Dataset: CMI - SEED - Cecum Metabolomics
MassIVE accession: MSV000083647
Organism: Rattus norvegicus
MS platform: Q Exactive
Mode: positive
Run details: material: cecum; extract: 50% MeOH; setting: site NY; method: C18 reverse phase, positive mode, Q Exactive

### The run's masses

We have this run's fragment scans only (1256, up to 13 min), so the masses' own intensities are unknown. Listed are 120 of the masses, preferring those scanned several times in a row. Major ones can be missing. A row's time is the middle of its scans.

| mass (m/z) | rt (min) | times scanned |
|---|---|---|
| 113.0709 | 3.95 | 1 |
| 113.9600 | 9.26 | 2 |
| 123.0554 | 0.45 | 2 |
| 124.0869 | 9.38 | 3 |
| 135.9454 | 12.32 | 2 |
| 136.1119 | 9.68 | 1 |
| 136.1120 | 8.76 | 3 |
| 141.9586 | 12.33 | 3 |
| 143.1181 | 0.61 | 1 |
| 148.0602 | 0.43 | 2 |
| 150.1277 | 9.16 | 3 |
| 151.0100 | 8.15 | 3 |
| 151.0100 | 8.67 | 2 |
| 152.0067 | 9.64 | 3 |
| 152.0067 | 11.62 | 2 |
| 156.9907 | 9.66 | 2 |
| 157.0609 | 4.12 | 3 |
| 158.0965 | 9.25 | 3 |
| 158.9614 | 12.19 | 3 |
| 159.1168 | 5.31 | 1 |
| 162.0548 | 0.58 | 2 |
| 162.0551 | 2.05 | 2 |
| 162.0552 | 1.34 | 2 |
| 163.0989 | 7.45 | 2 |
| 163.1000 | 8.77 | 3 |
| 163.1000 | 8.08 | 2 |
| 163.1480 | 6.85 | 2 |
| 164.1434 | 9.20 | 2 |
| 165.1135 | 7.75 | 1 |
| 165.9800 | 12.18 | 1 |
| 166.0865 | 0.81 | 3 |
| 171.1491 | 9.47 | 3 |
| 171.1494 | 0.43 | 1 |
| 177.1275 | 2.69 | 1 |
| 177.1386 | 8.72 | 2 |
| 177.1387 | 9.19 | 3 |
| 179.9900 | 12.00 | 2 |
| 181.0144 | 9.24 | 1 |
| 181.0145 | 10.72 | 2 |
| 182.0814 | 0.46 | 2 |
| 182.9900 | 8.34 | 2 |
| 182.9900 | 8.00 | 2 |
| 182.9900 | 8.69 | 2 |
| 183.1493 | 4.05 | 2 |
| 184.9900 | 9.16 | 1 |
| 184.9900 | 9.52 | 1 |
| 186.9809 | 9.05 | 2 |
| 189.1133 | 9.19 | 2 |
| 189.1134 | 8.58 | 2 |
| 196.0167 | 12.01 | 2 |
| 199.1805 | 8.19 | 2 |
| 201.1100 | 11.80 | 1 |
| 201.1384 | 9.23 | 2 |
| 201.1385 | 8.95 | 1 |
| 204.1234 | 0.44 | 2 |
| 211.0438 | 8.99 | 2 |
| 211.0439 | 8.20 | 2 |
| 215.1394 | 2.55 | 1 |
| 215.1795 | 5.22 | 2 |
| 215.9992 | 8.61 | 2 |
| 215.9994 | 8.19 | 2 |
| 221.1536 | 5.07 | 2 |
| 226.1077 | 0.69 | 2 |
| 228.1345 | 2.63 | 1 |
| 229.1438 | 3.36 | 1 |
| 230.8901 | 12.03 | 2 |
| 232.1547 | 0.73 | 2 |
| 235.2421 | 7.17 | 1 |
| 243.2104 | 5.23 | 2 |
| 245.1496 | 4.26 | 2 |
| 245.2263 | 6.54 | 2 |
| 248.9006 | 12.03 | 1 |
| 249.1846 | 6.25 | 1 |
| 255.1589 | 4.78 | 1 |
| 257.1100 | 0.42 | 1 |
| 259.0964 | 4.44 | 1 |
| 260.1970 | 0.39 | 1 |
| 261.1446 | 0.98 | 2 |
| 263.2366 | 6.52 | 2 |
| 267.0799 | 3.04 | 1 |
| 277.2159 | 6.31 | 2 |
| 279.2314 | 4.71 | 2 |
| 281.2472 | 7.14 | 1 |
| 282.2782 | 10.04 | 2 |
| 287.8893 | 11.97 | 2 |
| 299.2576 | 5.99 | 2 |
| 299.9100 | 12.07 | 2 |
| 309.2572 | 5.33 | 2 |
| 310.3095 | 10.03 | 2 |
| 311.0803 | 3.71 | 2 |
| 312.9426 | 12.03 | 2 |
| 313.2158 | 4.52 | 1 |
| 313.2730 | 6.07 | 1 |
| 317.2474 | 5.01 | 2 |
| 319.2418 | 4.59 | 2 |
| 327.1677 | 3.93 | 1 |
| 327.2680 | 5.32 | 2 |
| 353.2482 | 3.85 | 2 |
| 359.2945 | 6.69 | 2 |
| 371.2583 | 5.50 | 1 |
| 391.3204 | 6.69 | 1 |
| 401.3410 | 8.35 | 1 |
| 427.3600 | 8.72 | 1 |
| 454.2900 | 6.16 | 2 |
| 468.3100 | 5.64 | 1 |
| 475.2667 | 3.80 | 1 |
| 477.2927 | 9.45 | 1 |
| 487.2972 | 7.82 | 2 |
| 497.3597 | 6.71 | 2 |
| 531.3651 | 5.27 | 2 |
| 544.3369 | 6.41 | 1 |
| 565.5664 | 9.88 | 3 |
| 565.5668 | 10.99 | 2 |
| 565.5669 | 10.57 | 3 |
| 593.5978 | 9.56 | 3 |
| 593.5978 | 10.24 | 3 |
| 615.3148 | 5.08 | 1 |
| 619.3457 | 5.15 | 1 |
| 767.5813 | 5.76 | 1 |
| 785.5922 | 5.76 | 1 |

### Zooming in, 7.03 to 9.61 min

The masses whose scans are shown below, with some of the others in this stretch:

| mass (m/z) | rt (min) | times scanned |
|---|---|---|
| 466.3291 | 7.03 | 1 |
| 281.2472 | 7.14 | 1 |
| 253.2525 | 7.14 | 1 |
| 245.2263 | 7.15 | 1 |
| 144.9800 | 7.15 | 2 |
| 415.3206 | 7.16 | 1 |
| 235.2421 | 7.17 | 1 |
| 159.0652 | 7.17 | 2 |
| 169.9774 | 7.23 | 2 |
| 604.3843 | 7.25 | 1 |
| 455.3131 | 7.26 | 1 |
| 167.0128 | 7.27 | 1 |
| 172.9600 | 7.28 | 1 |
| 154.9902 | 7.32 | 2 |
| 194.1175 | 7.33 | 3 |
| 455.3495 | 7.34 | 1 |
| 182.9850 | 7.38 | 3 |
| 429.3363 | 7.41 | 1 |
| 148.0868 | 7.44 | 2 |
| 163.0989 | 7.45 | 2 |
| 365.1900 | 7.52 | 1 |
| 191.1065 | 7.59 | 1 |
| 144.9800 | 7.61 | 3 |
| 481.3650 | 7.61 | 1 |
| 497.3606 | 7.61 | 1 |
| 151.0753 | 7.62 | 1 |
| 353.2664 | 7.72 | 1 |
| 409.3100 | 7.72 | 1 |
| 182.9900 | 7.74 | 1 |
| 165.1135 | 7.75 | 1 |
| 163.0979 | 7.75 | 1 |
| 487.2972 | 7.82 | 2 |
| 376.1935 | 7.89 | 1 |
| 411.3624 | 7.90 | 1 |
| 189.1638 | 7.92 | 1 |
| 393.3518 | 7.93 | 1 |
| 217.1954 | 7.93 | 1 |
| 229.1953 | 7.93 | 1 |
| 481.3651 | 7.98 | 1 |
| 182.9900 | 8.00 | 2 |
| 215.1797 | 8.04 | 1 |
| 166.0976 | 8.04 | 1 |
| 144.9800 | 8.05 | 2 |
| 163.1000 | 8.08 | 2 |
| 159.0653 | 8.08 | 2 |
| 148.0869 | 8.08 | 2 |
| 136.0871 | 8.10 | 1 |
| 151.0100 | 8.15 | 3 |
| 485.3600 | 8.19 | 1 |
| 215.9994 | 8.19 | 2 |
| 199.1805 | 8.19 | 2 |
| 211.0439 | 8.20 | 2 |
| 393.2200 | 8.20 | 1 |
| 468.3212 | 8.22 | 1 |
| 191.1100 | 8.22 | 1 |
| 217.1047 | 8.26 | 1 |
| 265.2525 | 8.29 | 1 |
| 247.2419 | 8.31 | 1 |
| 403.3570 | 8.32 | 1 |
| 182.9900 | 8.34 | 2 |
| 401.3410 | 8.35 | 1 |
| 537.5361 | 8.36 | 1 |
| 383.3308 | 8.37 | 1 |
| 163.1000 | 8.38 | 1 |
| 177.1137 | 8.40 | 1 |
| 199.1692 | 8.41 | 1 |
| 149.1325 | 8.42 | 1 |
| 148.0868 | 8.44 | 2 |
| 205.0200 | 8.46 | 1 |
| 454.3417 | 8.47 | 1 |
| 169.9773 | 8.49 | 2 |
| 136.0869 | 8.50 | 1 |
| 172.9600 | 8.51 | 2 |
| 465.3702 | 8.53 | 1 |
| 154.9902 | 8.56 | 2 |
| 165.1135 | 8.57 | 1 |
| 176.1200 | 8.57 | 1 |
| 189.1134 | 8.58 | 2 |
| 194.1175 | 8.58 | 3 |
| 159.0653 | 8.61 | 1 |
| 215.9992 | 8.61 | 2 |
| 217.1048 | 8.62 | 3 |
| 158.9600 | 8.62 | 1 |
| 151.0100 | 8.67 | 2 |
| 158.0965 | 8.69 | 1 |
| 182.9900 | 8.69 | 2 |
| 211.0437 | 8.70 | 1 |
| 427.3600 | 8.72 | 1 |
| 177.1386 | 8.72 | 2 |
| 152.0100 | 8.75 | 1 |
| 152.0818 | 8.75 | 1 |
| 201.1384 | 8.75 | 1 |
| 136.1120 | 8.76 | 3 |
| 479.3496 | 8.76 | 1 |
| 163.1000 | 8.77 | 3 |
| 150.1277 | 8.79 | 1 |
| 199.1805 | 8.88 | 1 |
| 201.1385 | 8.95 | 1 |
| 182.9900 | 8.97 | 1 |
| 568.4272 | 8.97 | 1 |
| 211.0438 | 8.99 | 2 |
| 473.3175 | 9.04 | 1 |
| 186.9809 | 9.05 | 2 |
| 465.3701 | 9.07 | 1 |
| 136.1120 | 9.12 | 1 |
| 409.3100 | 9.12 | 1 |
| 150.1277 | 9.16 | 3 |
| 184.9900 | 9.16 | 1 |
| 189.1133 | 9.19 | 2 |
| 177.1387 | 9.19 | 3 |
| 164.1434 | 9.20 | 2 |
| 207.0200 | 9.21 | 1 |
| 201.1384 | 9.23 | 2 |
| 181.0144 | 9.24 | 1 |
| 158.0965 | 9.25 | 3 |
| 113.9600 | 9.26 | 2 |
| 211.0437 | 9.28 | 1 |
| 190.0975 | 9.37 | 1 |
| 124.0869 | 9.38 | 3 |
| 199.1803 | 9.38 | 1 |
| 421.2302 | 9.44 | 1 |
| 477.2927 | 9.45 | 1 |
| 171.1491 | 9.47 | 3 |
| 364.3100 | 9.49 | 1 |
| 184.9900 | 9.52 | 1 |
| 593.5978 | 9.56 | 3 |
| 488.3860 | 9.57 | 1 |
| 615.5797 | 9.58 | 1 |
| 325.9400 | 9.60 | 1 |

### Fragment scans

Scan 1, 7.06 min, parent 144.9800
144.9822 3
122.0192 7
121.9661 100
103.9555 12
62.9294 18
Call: Likely inorganic or metal-containing ion. Estimated probability 0.80.

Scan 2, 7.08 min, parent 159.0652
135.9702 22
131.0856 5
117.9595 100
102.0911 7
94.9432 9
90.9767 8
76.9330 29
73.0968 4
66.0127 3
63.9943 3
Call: Likely inorganic or metal-containing ion. Estimated probability 0.80.

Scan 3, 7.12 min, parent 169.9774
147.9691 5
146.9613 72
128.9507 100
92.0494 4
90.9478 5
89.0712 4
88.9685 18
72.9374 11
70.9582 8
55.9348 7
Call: Likely inorganic or metal-containing ion. Estimated probability 0.80.

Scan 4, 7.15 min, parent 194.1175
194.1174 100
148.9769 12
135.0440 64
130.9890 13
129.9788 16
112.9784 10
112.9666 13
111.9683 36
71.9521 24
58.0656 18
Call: Precursor loses C3H9N to 135.0440. Assigned product ions: 135.0440 C8H7O2+, 58.0656 C3H8N+. C11H16NO2+; most likely C11H16NO2 as [M]+. No structure assigned.

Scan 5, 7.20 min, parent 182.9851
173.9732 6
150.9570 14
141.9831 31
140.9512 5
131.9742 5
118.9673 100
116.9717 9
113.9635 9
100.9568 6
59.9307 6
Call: Likely inorganic or metal-containing ion. Estimated probability 0.80.

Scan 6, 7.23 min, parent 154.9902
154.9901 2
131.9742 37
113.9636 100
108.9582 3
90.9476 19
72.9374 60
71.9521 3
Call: Likely inorganic or metal-containing ion. Estimated probability 0.80.

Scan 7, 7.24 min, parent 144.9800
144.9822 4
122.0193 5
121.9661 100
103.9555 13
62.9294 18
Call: Likely inorganic or metal-containing ion. This scan alone may not settle the call. Estimated probability 0.78.

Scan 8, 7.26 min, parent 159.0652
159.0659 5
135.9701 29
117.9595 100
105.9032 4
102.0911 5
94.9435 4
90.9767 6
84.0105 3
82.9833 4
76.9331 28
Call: Likely inorganic or metal-containing ion. Estimated probability 0.80.

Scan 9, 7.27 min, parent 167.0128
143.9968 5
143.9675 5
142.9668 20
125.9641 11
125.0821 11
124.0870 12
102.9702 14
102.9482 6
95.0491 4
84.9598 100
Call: Likely inorganic or metal-containing ion. Estimated probability 0.80.

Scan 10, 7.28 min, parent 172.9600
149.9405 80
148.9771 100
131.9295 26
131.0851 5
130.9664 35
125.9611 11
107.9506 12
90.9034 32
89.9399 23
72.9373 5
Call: Likely inorganic or metal-containing ion. Estimated probability 0.80.

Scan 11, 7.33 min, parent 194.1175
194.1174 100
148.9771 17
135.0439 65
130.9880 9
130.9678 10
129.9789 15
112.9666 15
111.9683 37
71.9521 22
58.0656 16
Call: Precursor loses C3H9N to 135.0439. C11H16NO2+; most likely C11H16NO2 as [M]+. No structure assigned.

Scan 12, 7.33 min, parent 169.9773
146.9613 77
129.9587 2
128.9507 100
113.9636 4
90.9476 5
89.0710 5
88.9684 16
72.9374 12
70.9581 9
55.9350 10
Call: Likely inorganic or metal-containing ion. Estimated probability 0.80.

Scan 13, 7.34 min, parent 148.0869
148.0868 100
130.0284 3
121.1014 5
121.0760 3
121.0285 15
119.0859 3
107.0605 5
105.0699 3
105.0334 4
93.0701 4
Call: Precursor loses HCN to 121.0760. Assigned ions: 121.0760 C7H9N2+, 107.0605 C6H7N2+, 93.0701 C7H9+. Tentative composition C8H10N3+.

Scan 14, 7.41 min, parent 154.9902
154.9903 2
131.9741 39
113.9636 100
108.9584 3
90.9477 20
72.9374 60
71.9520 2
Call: Likely inorganic or metal-containing ion. Estimated probability 0.80.

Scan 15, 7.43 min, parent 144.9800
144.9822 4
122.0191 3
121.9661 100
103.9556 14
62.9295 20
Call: Likely inorganic or metal-containing ion. This scan alone may not settle the call. Estimated probability 0.78.

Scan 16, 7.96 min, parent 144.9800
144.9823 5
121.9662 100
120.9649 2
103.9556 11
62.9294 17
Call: Likely inorganic or metal-containing ion. This scan alone may not settle the call. Estimated probability 0.78.

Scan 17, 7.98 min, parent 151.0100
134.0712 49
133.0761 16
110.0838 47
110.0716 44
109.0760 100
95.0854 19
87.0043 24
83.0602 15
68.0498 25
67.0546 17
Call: Formula: undetermined. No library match.

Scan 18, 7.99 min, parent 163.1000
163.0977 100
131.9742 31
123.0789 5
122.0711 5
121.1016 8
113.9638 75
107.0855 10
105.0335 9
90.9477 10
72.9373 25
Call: Small ions: 121.1016 C9H13+, 107.0855 C8H11+. Formula: undetermined. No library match.

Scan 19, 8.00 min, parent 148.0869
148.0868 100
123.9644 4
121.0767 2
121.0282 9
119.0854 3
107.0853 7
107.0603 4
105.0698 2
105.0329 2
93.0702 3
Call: Precursor loses HCN to 121.0767. Ion formula C8H10N3+; adduct and structure open. This scan alone may not settle the call.

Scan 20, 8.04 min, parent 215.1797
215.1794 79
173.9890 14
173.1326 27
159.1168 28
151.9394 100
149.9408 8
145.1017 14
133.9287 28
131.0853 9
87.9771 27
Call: Precursor loses C3H6 to 173.1326, C4H8 to 159.1168. Ion formula C16H23+; adduct and structure open. This scan alone may not settle the call.

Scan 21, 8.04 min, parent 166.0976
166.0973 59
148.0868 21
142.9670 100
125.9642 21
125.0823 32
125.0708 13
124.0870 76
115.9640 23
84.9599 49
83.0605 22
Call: Precursor loses H2O to 148.0868, C2H2O to 124.0870. C8H12N3O+; most likely C8H11N3O as [M+H]+. No structure assigned.

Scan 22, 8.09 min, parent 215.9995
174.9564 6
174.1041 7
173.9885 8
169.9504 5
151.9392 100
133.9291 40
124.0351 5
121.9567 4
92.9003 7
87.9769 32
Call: Likely inorganic or metal-containing ion. Estimated probability 0.80.

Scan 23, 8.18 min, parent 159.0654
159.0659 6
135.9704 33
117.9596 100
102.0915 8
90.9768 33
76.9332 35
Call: Likely inorganic or metal-containing ion. Estimated probability 0.80.

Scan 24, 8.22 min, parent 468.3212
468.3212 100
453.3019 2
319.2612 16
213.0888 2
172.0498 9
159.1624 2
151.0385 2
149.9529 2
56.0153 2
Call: Tentative formulas, best first: C28H42N3O3+ 0.14. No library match.

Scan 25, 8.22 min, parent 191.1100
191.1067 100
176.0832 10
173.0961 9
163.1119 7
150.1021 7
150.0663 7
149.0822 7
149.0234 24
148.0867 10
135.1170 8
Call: Formula: undetermined. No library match.

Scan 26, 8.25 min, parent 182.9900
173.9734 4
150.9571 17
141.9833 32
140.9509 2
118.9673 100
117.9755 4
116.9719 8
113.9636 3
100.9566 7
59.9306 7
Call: Likely inorganic or metal-containing ion. Estimated probability 0.80.

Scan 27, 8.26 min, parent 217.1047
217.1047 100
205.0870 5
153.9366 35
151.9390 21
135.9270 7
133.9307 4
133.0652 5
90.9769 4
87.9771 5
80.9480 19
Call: Likely inorganic or metal-containing ion. Estimated probability 0.80.

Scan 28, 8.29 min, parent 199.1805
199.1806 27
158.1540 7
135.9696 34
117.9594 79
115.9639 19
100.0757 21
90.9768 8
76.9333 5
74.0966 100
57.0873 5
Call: C11H23N2O+; most likely C11H22N2O as [M+H]+. No structure assigned.

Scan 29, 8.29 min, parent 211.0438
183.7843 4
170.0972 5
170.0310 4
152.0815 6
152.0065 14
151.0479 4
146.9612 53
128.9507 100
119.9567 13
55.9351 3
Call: Likely inorganic or metal-containing ion. Estimated probability 0.80.

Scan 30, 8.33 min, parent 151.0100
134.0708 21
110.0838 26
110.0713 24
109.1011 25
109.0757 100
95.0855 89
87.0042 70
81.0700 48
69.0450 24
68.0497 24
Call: Formula: undetermined. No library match.

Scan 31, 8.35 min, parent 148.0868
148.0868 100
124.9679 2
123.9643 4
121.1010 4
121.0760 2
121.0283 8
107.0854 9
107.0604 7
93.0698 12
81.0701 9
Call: Precursor loses HCN to 121.0760. Assigned product ions: 93.0698 C7H9+, 81.0701 C6H9+. Ion formula C8H10N3+; adduct and structure open.

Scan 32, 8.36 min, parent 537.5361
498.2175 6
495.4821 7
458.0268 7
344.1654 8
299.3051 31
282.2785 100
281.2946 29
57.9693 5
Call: Assigned ions: 299.3051 C18H39N2O+, 282.2785 C18H36NO+. [M+H]+ of C34H68N2O2; probably N-[2-(hexadecanoylamino)ethyl]hexadecanamide, CCCCCCCCCCCCCCCC(=O)NCCNC(=O)CCCCCCCCCCCCCCC or a near isomer. Estimated probability 0.71.

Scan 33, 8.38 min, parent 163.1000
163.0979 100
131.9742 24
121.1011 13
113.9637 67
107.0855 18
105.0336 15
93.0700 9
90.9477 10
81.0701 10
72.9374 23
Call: Small ions: 121.1011 C9H13+, 107.0855 C8H11+, 93.0700 C7H9+. Formula: undetermined. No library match.

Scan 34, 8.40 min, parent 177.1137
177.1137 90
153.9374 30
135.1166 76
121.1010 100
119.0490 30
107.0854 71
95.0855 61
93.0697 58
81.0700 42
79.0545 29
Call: Fragments: 95.0855 C7H11+, 93.0697 C7H9+, 81.0700 C6H9+, 79.0545 C6H7+. Tentative composition C9H13N4+. Estimated probability 0.50.

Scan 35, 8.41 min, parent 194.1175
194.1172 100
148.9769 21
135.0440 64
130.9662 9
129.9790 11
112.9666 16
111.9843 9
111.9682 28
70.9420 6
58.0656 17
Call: Precursor loses C3H9N to 135.0440. C11H16NO2+; most likely C11H16NO2 as [M]+. No structure assigned.

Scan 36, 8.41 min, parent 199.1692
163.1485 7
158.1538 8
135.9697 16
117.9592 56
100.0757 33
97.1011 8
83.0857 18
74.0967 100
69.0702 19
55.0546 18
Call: Assigned ions: 163.1485 C12H19+, 97.1011 C7H13+, 83.0857 C6H11+, 69.0702 C5H9+, 55.0546 C4H7+. C12H23O2+; most likely C12H22O2 as [M+H]+. No structure assigned. Much of the strong signal is not assigned to this ion.

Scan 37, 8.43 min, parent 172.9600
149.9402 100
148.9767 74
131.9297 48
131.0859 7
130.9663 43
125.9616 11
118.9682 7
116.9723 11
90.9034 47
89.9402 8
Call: Likely inorganic or metal-containing ion. Estimated probability 0.80.

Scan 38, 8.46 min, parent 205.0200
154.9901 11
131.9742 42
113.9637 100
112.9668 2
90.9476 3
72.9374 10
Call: Likely inorganic or metal-containing ion. Estimated probability 0.80.

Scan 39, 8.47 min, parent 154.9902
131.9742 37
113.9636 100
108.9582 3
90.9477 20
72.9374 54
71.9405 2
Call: Likely inorganic or metal-containing ion. Estimated probability 0.80.

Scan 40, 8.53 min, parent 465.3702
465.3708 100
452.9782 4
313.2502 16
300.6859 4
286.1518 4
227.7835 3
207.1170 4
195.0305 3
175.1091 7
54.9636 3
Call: C30H50NaO2+; most likely C30H50O2 as [M+Na]+. No structure assigned.

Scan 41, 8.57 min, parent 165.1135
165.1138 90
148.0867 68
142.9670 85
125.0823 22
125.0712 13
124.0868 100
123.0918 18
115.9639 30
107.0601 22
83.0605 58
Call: Precursor loses NH3 to 148.0867. Peaks explained: 148.0867 C8H10N3+, 125.0823 C5H9N4+, 124.0868 C6H10N3+, 123.0918 C7H11N2+, 107.0601 C6H7N2+, 83.0605 C4H7N2+. Tentative composition C8H13N4+. Estimated probability 0.80.

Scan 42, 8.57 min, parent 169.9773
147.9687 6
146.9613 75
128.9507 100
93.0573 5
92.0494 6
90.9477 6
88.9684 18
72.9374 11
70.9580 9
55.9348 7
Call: Likely inorganic or metal-containing ion. Estimated probability 0.80.

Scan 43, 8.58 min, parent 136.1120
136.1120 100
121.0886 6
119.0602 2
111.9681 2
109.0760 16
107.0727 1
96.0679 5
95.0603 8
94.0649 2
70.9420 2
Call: Precursor loses C3H6 to 94.0649. Ion formula C9H14N+; adduct and structure open.

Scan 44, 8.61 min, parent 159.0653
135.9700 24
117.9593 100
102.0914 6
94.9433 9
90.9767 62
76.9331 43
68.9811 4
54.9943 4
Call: Likely inorganic or metal-containing ion. Estimated probability 0.80.

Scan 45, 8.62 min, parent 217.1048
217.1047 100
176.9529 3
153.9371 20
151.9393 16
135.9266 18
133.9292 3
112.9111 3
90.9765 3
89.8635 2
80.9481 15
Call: Likely inorganic or metal-containing ion. Estimated probability 0.80.

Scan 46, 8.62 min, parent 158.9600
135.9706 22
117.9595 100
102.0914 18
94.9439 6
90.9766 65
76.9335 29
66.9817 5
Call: Likely inorganic or metal-containing ion. Estimated probability 0.80.

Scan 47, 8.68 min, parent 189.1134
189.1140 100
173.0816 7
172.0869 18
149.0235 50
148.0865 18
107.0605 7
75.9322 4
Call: Precursor loses NH3 to 172.0869. Ion formula C10H13N4+; adduct and structure open. Estimated probability 0.92.

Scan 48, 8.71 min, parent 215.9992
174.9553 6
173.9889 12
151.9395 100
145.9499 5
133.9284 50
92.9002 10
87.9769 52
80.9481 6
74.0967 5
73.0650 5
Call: Likely inorganic or metal-containing ion. Estimated probability 0.80.

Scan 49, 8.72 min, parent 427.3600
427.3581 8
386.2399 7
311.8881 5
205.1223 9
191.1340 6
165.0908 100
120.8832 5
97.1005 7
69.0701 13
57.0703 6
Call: C29H47O2+; most likely C29H46O2 as [M+H]+. No structure assigned. Estimated probability 0.84.
Chance of each structure for C29H46O2 [M+H]+:
- CC(C)=CCCC(C)=CCCC(C)CCCC1(C)CCc2c(C)c(O)c(C)c(C)c2O1: 48%
- something else: 52%

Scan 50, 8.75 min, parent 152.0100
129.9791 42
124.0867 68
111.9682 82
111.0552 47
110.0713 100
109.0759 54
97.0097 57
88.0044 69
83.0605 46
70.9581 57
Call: Formula: undetermined. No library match.

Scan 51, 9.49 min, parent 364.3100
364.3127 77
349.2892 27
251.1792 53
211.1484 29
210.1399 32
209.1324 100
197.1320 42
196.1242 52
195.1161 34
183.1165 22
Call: Formula: undetermined. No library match.

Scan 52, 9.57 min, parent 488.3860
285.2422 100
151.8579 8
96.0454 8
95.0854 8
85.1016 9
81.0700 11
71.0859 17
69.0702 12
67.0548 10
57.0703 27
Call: Small ions: 81.0700 C6H9+, 71.0859 C5H11+, 69.0702 C5H9+, 67.0548 C5H7+, 57.0703 C4H9+. Tentative formulas, best first: C27H55NO4P+ 0.51. Top candidate: [M+H]+ of C27H54NO4P. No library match.

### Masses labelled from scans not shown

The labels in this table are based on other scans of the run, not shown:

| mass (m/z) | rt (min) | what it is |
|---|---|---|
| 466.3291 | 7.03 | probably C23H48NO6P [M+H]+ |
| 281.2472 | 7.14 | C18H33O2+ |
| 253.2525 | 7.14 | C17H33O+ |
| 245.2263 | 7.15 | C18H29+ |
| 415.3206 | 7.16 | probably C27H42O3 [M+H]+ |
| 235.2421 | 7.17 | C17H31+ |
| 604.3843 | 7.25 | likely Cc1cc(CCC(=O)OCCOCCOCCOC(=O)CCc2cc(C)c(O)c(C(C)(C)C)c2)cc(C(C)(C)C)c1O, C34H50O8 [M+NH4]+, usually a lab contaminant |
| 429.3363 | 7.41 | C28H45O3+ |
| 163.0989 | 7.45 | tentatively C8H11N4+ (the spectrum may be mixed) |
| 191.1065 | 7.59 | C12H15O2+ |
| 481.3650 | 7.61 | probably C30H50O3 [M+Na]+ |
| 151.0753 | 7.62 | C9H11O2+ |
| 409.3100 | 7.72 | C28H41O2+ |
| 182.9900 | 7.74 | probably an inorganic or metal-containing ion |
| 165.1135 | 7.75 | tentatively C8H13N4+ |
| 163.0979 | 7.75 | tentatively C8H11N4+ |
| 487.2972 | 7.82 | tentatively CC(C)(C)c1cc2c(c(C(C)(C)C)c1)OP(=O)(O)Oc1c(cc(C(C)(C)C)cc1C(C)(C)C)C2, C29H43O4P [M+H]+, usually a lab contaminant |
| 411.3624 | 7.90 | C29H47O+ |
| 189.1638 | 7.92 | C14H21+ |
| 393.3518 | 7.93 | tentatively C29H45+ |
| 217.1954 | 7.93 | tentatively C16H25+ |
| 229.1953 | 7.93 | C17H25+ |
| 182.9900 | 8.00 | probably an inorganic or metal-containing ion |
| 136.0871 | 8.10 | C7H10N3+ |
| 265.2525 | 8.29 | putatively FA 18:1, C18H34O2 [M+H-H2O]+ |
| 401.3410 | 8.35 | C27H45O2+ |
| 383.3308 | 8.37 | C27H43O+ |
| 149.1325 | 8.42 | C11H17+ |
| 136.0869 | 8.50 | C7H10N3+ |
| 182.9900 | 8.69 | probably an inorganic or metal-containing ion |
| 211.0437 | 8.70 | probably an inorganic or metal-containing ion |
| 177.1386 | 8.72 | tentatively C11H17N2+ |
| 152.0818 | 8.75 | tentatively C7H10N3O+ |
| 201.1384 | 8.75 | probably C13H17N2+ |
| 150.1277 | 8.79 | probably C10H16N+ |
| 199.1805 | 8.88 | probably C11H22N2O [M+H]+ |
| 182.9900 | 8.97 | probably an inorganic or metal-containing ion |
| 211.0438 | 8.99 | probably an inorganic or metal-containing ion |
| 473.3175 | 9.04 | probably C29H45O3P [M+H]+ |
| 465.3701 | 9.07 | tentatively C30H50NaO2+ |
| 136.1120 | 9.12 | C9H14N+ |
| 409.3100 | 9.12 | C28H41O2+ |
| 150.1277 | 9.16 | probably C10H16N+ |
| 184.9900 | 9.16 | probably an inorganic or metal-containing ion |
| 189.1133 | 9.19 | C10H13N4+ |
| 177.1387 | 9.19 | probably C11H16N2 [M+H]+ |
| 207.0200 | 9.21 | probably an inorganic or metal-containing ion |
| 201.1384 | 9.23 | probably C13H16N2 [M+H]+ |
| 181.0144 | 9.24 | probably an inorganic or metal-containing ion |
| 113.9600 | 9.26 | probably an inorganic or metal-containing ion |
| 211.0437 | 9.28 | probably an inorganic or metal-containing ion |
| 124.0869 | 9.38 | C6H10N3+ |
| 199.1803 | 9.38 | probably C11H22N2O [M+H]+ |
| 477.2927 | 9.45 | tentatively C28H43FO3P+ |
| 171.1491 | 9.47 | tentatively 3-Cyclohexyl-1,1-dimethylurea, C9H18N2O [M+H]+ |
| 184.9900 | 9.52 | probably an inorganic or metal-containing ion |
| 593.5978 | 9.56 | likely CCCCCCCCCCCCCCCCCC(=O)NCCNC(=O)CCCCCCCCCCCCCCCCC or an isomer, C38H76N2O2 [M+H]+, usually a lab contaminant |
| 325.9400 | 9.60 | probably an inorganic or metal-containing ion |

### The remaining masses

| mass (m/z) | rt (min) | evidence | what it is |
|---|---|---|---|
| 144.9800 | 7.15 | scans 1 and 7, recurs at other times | probably an inorganic or metal-containing ion (perhaps background, or a peak's tail) |
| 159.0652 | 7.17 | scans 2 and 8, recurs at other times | probably an inorganic or metal-containing ion (perhaps background, or a peak's tail) |
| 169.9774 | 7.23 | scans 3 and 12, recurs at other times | probably an inorganic or metal-containing ion (perhaps background, or a peak's tail) |
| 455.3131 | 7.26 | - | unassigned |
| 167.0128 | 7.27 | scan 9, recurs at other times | probably an inorganic or metal-containing ion (perhaps background, or a peak's tail) |
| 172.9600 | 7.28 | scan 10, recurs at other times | probably an inorganic or metal-containing ion (perhaps background, or a peak's tail) |
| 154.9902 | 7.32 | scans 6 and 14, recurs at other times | probably an inorganic or metal-containing ion (perhaps background, or a peak's tail) |
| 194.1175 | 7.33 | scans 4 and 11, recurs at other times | probably C11H16NO2 [M]+ (perhaps background, or a peak's tail) |
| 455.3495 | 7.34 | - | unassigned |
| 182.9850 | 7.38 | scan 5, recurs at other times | probably an inorganic or metal-containing ion (perhaps background, or a peak's tail) |
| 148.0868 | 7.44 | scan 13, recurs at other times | tentatively C8H10N3+ (perhaps background, or a peak's tail) |
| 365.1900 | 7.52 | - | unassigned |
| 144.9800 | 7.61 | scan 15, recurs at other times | probably an inorganic or metal-containing ion (perhaps background, or a peak's tail) |
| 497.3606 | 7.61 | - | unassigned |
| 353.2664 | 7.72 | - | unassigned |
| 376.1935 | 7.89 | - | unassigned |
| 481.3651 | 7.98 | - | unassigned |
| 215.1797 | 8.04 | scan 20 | probably C16H23+ |
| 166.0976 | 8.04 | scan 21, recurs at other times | probably C8H11N3O [M+H]+ (perhaps background, or a peak's tail) |
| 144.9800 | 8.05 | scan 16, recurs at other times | probably an inorganic or metal-containing ion (perhaps background, or a peak's tail) |
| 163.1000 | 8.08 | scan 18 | unassigned |
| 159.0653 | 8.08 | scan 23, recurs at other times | probably an inorganic or metal-containing ion (perhaps background, or a peak's tail) |
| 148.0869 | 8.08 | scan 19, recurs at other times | probably C8H10N3+ (perhaps background, or a peak's tail) |
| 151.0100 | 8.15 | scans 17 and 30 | unassigned |
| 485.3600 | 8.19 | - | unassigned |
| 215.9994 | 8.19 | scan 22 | probably an inorganic or metal-containing ion |
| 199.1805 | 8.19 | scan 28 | probably C11H22N2O [M+H]+ |
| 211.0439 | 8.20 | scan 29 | probably an inorganic or metal-containing ion |
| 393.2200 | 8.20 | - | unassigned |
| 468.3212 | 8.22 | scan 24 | unassigned |
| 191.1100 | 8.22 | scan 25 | unassigned |
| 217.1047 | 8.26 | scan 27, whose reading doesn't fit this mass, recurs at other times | unassigned (perhaps background, or a peak's tail) |
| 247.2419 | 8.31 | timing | probably [M+H-2H2O]+ of the molecule that gives 265.2525 (putatively FA 18:1) |
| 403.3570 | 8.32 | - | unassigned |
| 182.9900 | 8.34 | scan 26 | probably an inorganic or metal-containing ion |
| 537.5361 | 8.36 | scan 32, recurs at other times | likely N-[2-(hexadecanoylamino)ethyl]hexadecanamide or an isomer, C34H68N2O2 [M+H]+, usually a lab contaminant (perhaps background, or a peak's tail) |
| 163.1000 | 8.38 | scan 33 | unassigned |
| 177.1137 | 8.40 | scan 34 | tentatively C9H13N4+ |
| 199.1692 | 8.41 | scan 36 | probably C12H22O2 [M+H]+ (the spectrum may be mixed) |
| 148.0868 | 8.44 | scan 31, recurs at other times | probably C8H10N3+ (perhaps background, or a peak's tail) |
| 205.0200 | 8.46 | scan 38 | probably an inorganic or metal-containing ion |
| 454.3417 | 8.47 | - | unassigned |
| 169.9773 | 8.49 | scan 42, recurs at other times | probably an inorganic or metal-containing ion (perhaps background, or a peak's tail) |
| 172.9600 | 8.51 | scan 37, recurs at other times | probably an inorganic or metal-containing ion (perhaps background, or a peak's tail) |
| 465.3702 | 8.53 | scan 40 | probably C30H50O2 [M+Na]+ |
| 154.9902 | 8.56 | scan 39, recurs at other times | probably an inorganic or metal-containing ion (perhaps background, or a peak's tail) |
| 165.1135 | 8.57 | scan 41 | tentatively C8H13N4+ |
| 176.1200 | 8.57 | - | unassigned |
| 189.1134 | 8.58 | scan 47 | C10H13N4+ |
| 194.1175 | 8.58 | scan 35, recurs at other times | probably C11H16NO2 [M]+ (perhaps background, or a peak's tail) |
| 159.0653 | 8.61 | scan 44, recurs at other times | probably an inorganic or metal-containing ion (perhaps background, or a peak's tail) |
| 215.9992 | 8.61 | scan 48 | probably an inorganic or metal-containing ion |
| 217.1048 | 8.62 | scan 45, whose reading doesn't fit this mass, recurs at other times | unassigned (perhaps background, or a peak's tail) |
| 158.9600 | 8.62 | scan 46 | probably an inorganic or metal-containing ion |
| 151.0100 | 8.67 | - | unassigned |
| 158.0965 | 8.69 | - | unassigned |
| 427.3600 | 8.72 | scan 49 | probably C29H46O2 [M+H]+ |
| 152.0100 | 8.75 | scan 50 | unassigned |
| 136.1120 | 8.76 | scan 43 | probably C9H14N+ |
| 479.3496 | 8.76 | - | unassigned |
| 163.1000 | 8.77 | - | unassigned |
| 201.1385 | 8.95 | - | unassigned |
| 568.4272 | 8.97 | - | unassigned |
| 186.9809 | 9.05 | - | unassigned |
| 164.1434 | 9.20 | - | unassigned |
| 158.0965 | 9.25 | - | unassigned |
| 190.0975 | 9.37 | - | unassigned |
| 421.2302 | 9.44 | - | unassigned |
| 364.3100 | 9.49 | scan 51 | unassigned |
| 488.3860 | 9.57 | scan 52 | unassigned |
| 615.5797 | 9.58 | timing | probably [M+Na]+ of the molecule that gives 593.5978 (C38H76N2O2), usually a lab contaminant |

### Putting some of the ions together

- At 8.29 min, 2 masses probably come from one molecule, putatively FA 18:1 (C18H34O2): 265.2525 [M+H-H2O]+ and 247.2419 [M+H-2H2O]+.
- At 9.56 min, 2 masses probably come from one molecule, likely CCCCCCCCCCCCCCCCCC(=O)NCCNC(=O)CCCCCCCCCCCCCCCCC or an isomer (C38H76N2O2), usually a lab contaminant: 593.5978 [M+H]+ and 615.5797 [M+Na]+.